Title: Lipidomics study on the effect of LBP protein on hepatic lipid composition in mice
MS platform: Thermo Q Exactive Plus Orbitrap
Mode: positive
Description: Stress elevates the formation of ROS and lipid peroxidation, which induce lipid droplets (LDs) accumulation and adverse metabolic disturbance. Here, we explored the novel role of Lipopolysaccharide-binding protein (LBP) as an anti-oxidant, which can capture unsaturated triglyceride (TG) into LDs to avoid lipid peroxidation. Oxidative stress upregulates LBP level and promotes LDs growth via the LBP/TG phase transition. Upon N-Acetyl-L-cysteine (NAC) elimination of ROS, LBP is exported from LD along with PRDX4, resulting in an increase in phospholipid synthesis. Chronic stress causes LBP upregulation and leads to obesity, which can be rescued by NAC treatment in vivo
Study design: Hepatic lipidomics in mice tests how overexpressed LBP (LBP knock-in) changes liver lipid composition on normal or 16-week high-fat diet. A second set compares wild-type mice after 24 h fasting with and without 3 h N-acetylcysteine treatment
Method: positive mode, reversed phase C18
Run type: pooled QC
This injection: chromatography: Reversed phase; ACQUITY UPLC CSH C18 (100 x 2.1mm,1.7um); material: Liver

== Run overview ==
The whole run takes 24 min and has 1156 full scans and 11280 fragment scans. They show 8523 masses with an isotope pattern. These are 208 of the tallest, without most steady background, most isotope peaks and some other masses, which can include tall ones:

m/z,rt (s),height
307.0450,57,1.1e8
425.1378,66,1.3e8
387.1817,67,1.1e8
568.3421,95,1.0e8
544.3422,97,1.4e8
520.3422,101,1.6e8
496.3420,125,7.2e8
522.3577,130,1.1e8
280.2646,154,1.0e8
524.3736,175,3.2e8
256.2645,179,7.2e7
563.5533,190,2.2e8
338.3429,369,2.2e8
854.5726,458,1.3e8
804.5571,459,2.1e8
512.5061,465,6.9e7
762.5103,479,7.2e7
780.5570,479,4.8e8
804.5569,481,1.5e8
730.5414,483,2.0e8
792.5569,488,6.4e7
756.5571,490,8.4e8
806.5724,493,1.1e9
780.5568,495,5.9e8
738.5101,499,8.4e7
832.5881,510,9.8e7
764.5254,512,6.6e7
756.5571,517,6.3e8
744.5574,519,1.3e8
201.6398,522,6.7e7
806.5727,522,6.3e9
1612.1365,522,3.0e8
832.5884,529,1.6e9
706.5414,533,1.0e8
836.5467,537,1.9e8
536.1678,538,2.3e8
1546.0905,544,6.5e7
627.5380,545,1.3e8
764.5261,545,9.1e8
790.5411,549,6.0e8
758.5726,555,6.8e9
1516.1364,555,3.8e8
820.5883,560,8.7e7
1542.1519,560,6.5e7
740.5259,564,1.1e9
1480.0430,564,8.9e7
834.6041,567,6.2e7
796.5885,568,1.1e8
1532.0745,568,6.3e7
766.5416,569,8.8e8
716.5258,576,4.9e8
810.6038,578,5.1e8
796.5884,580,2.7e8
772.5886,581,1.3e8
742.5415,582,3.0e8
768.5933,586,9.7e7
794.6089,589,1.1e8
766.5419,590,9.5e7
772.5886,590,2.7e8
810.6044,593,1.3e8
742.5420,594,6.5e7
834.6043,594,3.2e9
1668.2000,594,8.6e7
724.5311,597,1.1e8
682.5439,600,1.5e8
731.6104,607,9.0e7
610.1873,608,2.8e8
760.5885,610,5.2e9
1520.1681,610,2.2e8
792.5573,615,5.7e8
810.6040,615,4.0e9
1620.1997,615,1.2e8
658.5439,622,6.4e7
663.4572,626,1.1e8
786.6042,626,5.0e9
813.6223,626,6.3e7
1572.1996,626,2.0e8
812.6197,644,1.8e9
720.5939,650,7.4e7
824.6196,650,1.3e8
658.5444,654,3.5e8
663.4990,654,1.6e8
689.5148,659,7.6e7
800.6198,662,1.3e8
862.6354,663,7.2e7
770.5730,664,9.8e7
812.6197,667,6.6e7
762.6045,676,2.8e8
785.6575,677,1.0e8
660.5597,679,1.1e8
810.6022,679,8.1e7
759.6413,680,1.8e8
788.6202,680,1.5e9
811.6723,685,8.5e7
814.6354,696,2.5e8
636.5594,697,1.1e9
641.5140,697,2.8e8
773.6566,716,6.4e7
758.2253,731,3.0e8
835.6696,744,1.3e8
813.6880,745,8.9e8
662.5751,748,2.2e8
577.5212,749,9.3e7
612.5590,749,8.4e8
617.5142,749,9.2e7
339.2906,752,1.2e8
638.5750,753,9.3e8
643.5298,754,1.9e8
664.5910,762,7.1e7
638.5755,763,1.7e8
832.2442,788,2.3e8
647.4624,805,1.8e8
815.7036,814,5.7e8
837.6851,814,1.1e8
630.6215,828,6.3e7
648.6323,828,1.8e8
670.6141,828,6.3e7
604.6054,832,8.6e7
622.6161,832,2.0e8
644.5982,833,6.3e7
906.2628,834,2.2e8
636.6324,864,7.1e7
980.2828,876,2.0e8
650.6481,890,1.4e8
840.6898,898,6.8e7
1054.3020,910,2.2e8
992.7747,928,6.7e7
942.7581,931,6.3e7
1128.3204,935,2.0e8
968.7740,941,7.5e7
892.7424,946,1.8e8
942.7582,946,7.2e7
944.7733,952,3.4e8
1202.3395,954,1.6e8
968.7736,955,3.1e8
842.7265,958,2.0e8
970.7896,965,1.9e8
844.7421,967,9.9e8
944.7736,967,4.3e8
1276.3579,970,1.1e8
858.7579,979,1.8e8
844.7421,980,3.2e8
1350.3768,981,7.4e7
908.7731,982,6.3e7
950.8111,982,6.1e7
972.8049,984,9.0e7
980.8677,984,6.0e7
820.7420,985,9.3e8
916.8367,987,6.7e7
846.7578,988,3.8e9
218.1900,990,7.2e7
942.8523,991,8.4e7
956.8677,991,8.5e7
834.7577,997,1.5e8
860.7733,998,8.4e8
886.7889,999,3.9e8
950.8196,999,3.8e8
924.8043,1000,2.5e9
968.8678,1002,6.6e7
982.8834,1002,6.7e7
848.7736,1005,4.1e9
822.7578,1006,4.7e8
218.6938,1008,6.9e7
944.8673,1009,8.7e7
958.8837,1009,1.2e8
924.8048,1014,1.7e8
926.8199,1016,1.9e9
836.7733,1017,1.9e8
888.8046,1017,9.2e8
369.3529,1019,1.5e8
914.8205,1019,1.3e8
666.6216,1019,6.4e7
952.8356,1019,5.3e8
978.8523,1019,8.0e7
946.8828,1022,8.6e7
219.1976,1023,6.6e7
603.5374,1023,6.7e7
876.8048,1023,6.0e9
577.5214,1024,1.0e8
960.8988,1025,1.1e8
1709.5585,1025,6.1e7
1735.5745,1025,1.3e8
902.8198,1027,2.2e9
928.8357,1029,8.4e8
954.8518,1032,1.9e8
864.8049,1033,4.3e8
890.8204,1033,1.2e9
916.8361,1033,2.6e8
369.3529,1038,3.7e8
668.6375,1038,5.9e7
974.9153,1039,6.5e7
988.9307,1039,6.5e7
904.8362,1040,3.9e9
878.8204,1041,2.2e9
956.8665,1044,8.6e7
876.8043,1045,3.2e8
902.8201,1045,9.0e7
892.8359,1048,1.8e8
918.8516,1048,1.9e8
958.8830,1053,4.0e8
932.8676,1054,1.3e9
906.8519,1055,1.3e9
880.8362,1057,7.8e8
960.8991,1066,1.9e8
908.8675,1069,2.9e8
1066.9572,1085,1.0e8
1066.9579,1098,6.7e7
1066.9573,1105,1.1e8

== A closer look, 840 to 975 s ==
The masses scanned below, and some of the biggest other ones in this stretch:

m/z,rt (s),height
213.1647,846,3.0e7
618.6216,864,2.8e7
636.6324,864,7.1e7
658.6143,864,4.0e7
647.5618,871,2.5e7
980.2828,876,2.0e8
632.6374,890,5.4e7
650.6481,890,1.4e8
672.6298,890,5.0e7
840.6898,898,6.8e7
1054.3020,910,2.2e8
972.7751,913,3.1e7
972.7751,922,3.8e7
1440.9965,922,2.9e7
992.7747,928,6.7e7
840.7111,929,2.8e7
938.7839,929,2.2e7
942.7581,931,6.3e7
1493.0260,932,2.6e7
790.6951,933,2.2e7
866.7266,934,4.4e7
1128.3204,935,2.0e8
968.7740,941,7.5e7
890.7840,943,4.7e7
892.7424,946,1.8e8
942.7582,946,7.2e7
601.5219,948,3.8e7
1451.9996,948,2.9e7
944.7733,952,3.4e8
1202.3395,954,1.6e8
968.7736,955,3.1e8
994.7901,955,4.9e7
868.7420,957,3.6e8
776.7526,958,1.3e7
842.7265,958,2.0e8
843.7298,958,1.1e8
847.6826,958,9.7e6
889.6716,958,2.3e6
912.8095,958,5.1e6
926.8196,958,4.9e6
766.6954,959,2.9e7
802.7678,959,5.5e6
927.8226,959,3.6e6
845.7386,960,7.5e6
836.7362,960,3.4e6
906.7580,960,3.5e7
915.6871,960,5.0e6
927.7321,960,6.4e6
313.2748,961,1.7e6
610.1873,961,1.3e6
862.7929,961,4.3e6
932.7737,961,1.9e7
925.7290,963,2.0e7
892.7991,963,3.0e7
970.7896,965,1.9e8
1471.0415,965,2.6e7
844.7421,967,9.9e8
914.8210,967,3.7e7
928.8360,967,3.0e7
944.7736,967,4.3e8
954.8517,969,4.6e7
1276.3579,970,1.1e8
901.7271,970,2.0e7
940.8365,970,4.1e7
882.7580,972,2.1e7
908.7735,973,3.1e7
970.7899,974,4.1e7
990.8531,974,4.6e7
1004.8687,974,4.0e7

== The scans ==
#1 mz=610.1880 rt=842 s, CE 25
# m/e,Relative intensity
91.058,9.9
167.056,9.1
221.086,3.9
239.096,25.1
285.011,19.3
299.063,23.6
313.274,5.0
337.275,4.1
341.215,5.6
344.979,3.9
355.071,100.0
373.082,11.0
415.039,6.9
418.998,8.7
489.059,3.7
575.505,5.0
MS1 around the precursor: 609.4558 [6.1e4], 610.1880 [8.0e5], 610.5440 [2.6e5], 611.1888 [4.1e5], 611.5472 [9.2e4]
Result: Reads as siloxane background ion. Confidence 0.95.

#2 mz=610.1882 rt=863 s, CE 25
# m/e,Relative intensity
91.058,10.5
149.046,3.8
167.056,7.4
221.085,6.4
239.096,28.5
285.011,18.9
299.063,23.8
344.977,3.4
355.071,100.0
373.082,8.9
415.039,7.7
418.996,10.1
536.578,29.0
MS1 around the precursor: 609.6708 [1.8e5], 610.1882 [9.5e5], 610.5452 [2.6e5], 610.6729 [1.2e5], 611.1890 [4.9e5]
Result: Reads as siloxane background ion. Confidence 0.95.

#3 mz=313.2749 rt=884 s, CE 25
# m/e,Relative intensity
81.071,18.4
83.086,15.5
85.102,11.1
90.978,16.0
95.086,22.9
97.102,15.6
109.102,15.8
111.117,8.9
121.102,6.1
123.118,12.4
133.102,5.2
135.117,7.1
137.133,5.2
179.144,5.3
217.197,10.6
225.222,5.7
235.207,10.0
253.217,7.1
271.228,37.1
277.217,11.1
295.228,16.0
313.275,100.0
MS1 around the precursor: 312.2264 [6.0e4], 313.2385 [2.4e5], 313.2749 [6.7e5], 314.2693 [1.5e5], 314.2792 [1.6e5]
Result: The ion is C19H37O3+. Confidence 0.99.
Peaks:
81.071 C6H9+
83.086 C6H11+
85.102 C6H13+
95.086 C7H11+
97.102 C7H13+
109.102 C8H13+
111.117 C8H15+
123.118 C9H15+
133.102 C10H13+
135.117 C10H15+
137.133 C10H17+
217.197 C16H25+
235.207 C16H27O+
253.217 C16H29O2+ loss of C3H8O
313.275 C19H37O3+ (precursor)

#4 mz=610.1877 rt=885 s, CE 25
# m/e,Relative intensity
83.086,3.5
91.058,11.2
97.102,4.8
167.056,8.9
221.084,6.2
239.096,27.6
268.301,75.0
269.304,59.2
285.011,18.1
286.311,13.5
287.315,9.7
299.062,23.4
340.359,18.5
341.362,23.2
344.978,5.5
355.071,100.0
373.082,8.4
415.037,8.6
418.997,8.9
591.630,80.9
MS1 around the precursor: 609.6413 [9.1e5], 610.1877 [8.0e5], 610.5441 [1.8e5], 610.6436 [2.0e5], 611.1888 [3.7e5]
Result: Reads as siloxane background ion. This scan alone may not settle the call. Confidence 0.93.

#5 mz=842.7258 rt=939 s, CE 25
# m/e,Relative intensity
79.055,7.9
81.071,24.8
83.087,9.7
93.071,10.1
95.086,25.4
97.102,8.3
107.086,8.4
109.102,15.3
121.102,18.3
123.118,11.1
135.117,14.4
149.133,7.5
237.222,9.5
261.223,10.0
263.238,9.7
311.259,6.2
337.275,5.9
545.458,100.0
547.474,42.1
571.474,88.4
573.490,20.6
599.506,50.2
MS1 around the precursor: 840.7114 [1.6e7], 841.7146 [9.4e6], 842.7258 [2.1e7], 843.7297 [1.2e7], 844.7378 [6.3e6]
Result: triacylglycerol; TG 50:5; C53H92O6; [M+NH4]+. Sum composition; the individual chains are not resolved.
Peaks:
79.055 C6H7+
81.071 C6H9+
83.087 C6H11+
93.071 C7H9+
95.086 C7H11+
97.102 C7H13+
107.086 C8H11+
109.102 C8H13+
123.118 C9H15+
135.117 C10H15+
149.133 C11H17+
237.222 C16H29O+
261.223 C18H29O+
573.490 C37H65O4+
599.506 C39H67O4+

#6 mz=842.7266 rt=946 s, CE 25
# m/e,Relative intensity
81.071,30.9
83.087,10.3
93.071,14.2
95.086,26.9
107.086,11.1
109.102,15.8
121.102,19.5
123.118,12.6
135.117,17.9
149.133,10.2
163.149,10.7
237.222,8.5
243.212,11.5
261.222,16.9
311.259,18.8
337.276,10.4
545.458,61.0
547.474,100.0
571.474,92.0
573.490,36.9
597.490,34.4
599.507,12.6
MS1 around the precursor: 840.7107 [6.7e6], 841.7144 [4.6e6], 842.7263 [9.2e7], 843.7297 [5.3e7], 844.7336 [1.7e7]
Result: Level 3: TG 50:5 | C53H92O6 | [M+NH4]+.
Peaks:
81.071 C6H9+
83.087 C6H11+
93.071 C7H9+
95.086 C7H11+
107.086 C8H11+
109.102 C8H13+
123.118 C9H15+
135.117 C10H15+
149.133 C11H17+
163.149 C12H19+
243.212 C18H27+
311.259 C19H35O3+
337.276 C21H37O3+
547.474 C35H63O4+
599.507 C39H67O4+

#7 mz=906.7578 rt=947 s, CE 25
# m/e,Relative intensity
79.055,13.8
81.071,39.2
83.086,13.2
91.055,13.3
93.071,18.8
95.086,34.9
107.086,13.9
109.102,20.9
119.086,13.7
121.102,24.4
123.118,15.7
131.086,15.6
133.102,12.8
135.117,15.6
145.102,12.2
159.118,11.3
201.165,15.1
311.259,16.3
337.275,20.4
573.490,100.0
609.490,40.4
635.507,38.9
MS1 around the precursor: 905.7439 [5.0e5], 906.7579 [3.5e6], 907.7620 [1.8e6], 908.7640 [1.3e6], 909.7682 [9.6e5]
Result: Lipid: TG 55:8 (C58H96O6, [M+NH4]+).
Peaks:
79.055 C6H7+
81.071 C6H9+
83.086 C6H11+
91.055 C7H7+
93.071 C7H9+
95.086 C7H11+
107.086 C8H11+
109.102 C8H13+
119.086 C9H11+
123.118 C9H15+
131.086 C10H11+
133.102 C10H13+
135.117 C10H15+
145.102 C11H13+
159.118 C12H15+
201.165 C15H21+
609.490 C40H65O4+
635.507 C42H67O4+

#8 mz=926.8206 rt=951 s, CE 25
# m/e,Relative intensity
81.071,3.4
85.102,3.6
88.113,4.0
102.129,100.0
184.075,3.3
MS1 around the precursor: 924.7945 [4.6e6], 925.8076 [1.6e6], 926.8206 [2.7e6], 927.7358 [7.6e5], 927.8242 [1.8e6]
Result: Ion formula probably C59H108NO6+. Confidence 0.87. Class: Glycerolipids.

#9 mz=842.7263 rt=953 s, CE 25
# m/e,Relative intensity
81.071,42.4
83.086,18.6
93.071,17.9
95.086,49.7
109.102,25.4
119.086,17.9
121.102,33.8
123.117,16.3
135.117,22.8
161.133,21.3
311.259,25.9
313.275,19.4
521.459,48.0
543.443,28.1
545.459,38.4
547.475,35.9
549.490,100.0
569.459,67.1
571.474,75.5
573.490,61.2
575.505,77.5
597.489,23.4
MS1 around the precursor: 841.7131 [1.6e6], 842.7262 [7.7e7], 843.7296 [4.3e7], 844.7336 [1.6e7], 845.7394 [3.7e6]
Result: Lipid: TG 50:5 (C53H92O6, [M+NH4]+).
Peaks:
81.071 C6H9+
83.086 C6H11+
93.071 C7H9+
95.086 C7H11+
109.102 C8H13+
119.086 C9H11+
123.117 C9H15+
135.117 C10H15+
161.133 C12H17+
313.275 C19H37O3+
521.459 C33H61O4+
545.459 C35H61O4+
547.475 C35H63O4+

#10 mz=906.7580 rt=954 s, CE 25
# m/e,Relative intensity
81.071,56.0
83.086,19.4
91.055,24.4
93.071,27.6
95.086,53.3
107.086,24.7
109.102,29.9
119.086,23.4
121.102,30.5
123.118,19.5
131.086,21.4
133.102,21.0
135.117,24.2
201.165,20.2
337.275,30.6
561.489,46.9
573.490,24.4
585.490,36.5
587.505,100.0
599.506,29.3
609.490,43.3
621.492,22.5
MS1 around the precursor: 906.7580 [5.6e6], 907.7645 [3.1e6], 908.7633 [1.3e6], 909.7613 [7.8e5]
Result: Lipid: TG 55:8 (C58H96O6, [M+NH4]+).
Peaks:
81.071 C6H9+
83.086 C6H11+
91.055 C7H7+
93.071 C7H9+
95.086 C7H11+
107.086 C8H11+
109.102 C8H13+
119.086 C9H11+
123.118 C9H15+
131.086 C10H11+
133.102 C10H13+
135.117 C10H15+
201.165 C15H21+
621.492 C41H65O4+

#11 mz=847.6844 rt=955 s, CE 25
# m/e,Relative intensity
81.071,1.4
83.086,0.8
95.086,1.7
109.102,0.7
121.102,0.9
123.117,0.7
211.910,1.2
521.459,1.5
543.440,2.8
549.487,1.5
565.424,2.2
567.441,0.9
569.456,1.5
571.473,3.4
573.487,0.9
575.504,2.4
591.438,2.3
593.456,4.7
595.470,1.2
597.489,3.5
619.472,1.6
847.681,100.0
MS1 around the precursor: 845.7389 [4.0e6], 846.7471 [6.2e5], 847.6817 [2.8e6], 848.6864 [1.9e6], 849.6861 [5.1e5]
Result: This mass peaks at the same time as that of scan 5, and together they fit one molecule, C53H92O6, as [M+NH4]+ there and [M+Na]+ here. So this ion is probably C53H92NaO6+.
Peaks:
81.071 C6H9+
83.086 C6H11+
95.086 C7H11+
109.102 C8H13+
123.117 C9H15+
567.441 C35H60NaO4+
571.473 C35H64NaO4+
575.504 C35H68NaO4+
597.489 C37H66NaO4+
619.472 C39H64NaO4+
847.681 C53H92NaO6+ (precursor)

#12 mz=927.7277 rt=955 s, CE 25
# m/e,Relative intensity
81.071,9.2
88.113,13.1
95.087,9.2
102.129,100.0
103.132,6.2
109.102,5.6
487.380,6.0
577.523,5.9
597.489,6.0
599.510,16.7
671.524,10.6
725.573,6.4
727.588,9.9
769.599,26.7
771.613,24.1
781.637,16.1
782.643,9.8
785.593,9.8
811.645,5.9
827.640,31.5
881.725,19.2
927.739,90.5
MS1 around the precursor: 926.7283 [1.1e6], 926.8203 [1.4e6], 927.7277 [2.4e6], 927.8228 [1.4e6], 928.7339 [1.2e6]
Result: Mass differences fit CH2O2 to 881.725. Low-mass fragments fit 109.102 C8H13+, 102.129 C6H16N+, 95.087 C7H11+, 88.113 C5H14N+, 81.071 C6H9+.

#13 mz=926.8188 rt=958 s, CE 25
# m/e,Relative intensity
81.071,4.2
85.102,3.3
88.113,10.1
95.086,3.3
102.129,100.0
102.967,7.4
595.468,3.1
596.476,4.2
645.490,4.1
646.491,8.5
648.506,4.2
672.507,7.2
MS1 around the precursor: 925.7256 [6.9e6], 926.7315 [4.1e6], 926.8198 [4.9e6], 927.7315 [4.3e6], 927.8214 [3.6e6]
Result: Ion formula probably C59H108NO6+. Confidence 0.85. Class: Glycerolipids. This scan alone may not settle the call.
Peaks:
81.071 C6H9+

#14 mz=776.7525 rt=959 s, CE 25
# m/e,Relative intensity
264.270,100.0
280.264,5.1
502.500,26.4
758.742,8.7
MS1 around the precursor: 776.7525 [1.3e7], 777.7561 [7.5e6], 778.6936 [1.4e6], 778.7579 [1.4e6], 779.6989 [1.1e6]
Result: The ion is C50H98NO4+.

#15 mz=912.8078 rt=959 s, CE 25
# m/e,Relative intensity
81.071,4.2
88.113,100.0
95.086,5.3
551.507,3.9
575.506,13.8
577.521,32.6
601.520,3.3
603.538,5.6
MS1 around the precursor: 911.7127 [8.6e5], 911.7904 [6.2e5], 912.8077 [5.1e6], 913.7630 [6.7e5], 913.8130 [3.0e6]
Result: Ion formula probably C58H106NO6+. Confidence 0.87. Class: Glycerolipids. This scan alone may not settle the call.
Peaks:
81.071 C6H9+
95.086 C7H11+
575.506 C37H67O4+
603.538 C39H71O4+

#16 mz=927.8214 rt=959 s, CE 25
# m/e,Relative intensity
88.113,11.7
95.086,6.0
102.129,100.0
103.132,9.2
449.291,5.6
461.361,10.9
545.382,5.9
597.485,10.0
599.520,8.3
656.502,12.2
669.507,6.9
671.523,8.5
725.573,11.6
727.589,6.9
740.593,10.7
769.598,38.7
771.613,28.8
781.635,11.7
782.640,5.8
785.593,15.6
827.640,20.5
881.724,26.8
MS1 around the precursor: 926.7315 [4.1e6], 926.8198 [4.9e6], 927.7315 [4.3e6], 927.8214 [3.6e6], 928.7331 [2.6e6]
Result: Low-mass fragments fit 102.129 C6H16N+, 95.086 C7H11+, 88.113 C5H14N+. The spectrum may be mixed.

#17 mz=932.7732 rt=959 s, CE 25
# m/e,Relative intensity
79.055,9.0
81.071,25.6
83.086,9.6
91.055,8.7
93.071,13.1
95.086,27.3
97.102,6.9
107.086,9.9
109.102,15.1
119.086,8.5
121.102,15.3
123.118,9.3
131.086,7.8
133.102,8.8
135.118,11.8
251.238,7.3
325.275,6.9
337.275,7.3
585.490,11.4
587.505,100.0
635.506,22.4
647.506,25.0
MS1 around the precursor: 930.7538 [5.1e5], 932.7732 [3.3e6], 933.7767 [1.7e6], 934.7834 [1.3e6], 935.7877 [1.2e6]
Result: [M+NH4]+ of TG 57:9, C60H98O6 (rule-based lipid annotation).
Peaks:
79.055 C6H7+
81.071 C6H9+
83.086 C6H11+
91.055 C7H7+
93.071 C7H9+
95.086 C7H11+
97.102 C7H13+
107.086 C8H11+
109.102 C8H13+
119.086 C9H11+
123.118 C9H15+
131.086 C10H11+
133.102 C10H13+
135.118 C10H15+
635.506 C42H67O4+
647.506 C43H67O4+

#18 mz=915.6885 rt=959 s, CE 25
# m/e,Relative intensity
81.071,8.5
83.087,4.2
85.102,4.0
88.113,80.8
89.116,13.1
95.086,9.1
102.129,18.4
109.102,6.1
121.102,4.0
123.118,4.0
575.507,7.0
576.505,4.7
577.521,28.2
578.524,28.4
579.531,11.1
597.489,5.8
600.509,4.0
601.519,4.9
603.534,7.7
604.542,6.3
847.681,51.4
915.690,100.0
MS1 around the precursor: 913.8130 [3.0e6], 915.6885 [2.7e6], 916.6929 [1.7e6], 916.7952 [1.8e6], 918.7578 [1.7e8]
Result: The ion is C57H96KO6+. This ion alone may not settle the call.

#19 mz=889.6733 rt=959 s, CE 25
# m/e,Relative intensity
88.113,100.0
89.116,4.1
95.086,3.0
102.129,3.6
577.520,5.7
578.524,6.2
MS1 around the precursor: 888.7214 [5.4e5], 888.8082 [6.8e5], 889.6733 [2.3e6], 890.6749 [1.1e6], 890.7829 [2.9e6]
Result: The ion is C55H94KO6+. This ion alone may not settle the call. Some main peaks are unassigned, so the spectrum may be mixed.

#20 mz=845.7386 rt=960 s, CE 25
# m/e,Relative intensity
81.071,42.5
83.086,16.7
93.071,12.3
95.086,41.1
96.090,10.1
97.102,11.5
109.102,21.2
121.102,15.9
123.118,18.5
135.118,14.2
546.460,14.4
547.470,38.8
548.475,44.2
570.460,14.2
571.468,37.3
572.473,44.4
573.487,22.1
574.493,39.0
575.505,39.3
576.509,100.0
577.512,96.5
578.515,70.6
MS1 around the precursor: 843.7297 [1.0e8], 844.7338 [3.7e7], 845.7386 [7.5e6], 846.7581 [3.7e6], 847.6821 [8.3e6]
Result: The ion is C52H97N2O6+. This ion alone may not settle the call. Confidence 0.92.
Peaks:
81.071 C6H9+
83.086 C6H11+
93.071 C7H9+
95.086 C7H11+
97.102 C7H13+
109.102 C8H13+
123.118 C9H15+
135.118 C10H15+
572.473 C36H62NO4+
573.487 C32H65N2O6+
575.505 C32H67N2O6+
577.512 C36H67NO4+•

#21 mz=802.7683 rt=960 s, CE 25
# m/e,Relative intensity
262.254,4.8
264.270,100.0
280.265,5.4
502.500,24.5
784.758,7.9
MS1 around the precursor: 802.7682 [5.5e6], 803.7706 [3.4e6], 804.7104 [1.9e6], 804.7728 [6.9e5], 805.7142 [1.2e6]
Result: Likely formula C52H99NO4 ([M+H]+, ion C52H100NO4+).

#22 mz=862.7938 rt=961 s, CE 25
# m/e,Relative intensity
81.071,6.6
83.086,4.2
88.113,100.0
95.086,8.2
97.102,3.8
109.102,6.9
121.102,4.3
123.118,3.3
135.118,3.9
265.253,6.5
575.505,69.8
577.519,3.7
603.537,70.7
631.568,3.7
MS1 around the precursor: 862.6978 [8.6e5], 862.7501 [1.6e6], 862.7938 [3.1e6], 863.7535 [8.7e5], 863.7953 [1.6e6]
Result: The ion is C54H104NO6+.

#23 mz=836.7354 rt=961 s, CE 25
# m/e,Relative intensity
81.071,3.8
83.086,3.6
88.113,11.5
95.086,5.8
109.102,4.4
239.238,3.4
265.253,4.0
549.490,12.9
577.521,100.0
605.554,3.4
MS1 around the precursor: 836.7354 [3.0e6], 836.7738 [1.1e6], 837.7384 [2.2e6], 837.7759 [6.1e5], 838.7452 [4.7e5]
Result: Low-mass fragments fit 95.086 C7H11+, 88.113 C5H14N+.

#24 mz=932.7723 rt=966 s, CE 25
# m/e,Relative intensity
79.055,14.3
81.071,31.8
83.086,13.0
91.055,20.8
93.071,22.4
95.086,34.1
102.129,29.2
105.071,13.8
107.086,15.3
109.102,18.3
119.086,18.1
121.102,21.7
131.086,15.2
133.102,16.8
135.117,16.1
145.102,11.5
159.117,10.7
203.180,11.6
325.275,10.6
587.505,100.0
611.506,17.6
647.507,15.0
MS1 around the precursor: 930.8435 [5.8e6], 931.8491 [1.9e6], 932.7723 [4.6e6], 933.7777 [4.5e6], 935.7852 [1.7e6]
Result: The ion is C60H102NO6+. Confidence 0.99.
Peaks:
79.055 C6H7+
81.071 C6H9+
83.086 C6H11+
91.055 C7H7+
93.071 C7H9+
95.086 C7H11+
105.071 C8H9+
107.086 C8H11+
109.102 C8H13+
119.086 C9H11+
131.086 C10H11+
133.102 C10H13+
135.117 C10H15+
145.102 C11H13+
159.117 C12H15+
203.180 C15H23+
611.506 C40H67O4+
647.507 C43H67O4+

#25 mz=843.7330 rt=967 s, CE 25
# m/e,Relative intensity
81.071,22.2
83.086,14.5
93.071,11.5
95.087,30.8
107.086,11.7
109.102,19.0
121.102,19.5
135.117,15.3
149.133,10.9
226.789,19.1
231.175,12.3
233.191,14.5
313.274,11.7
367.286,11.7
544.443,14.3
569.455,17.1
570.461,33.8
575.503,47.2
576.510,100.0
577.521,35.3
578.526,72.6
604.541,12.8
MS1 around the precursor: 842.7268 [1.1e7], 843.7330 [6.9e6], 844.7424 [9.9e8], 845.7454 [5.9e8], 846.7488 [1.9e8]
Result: Ion formula probably C53H96NO6+. What was isolated is the M+1 isotope of that ion.

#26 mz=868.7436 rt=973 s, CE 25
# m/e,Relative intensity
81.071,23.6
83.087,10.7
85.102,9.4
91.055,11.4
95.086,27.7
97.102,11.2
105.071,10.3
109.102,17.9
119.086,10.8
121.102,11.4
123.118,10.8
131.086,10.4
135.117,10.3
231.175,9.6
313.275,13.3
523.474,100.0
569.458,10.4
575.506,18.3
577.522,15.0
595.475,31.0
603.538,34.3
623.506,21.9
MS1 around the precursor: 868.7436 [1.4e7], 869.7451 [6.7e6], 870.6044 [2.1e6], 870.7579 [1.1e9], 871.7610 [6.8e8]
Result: Level 3: TG 52:6 | C55H94O6 | [M+NH4]+.
Peaks:
81.071 C6H9+
83.087 C6H11+
85.102 C6H13+
91.055 C7H7+
95.086 C7H11+
97.102 C7H13+
105.071 C8H9+
109.102 C8H13+
119.086 C9H11+
123.118 C9H15+
131.086 C10H11+
135.117 C10H15+
313.275 C19H37O3+
523.474 C33H63O4+
577.522 C37H69O4+
595.475 C39H63O4+
603.538 C39H71O4+
623.506 C41H67O4+

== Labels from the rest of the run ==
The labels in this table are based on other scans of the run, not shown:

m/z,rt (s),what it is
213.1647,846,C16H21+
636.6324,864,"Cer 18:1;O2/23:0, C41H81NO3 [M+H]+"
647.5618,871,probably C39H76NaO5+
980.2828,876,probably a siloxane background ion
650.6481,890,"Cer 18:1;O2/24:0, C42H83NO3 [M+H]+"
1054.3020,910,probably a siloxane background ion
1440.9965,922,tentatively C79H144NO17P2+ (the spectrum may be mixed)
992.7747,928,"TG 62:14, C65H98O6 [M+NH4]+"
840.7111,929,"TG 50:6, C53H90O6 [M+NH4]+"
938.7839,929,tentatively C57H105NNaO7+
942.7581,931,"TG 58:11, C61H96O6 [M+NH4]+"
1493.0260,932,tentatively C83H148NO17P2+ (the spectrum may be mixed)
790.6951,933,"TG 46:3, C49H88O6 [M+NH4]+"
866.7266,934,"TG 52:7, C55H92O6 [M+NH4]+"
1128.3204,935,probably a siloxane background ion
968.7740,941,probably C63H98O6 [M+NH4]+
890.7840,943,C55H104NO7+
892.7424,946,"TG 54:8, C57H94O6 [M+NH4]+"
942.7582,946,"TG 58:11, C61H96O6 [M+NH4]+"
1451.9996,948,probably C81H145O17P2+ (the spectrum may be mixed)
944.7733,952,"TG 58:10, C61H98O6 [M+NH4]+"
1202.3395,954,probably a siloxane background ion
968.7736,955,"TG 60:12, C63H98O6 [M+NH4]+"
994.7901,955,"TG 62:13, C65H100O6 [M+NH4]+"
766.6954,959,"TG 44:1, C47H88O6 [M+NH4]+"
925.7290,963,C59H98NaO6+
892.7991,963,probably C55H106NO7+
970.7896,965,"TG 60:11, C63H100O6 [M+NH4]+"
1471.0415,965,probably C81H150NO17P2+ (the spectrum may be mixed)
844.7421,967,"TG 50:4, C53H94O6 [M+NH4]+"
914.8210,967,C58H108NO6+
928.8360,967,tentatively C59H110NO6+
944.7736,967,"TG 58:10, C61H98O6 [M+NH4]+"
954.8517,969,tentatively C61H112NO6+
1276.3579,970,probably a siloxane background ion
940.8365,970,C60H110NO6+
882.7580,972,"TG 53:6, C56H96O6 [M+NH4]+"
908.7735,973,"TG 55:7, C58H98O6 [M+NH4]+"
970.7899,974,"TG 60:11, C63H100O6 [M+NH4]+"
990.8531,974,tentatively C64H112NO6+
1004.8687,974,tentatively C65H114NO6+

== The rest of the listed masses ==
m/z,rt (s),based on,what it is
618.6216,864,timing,probably [M+H-H2O]+ of the molecule that gives 636.6324 (Cer 18:1;O2/23:0)
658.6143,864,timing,probably [M+Na]+ of the molecule that gives 636.6324 (Cer 18:1;O2/23:0)
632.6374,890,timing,probably [M+H-H2O]+ of the molecule that gives 650.6481 (Cer 18:1;O2/24:0)
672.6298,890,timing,probably [M+Na]+ of the molecule that gives 650.6481 (Cer 18:1;O2/24:0)
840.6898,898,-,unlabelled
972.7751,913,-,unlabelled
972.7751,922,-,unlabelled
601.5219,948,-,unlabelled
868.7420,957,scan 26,"TG 52:6, C55H94O6 [M+NH4]+"
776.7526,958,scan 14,probably C50H98NO4+
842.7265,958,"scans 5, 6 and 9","TG 50:5, C53H92O6 [M+NH4]+"
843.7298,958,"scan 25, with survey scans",probably an isotope peak of 842.7265
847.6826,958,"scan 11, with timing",probably [M+Na]+ of the molecule that gives 842.7265 (TG 50:5)
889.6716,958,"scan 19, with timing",probably [M+K]+ of the molecule that gives 868.7420 (TG 52:6)
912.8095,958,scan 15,tentatively C58H106NO6+
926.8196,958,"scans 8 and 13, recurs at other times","tentatively C59H108NO6+ (perhaps background, or a peak's tail)"
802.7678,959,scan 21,probably C52H99NO4 [M+H]+
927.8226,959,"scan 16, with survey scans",probably an isotope peak of 926.8196
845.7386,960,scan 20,probably C52H97N2O6+
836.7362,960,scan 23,unlabelled
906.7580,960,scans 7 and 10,"TG 55:8, C58H96O6 [M+NH4]+"
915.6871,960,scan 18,probably C57H96KO6+
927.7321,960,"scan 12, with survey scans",probably an isotope peak of 925.7290
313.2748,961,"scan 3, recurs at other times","C19H37O3+ (perhaps background, or a peak's tail)"
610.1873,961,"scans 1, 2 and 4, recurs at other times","probably a siloxane background ion (perhaps background, or a peak's tail)"
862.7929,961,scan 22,probably C54H104NO6+
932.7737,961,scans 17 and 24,"TG 57:9, C60H98O6 [M+NH4]+"
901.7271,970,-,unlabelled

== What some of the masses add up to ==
- At 864 s, 3 masses probably come from one molecule, Cer 18:1;O2/23:0 (C41H81NO3): 636.6324 [M+H]+, 658.6143 [M+Na]+ and 618.6216 [M+H-H2O]+.
- At 890 s, 3 masses probably come from one molecule, Cer 18:1;O2/24:0 (C42H83NO3): 650.6481 [M+H]+, 672.6298 [M+Na]+ and 632.6374 [M+H-H2O]+.
- At 957 s, 2 masses probably come from one molecule, TG 52:6 (C55H94O6): 868.7420 [M+NH4]+ and 889.6716 [M+K]+.
- At 958 s, 2 masses probably come from one molecule, TG 50:5 (C53H92O6): 842.7265 [M+NH4]+ and 847.6826 [M+Na]+.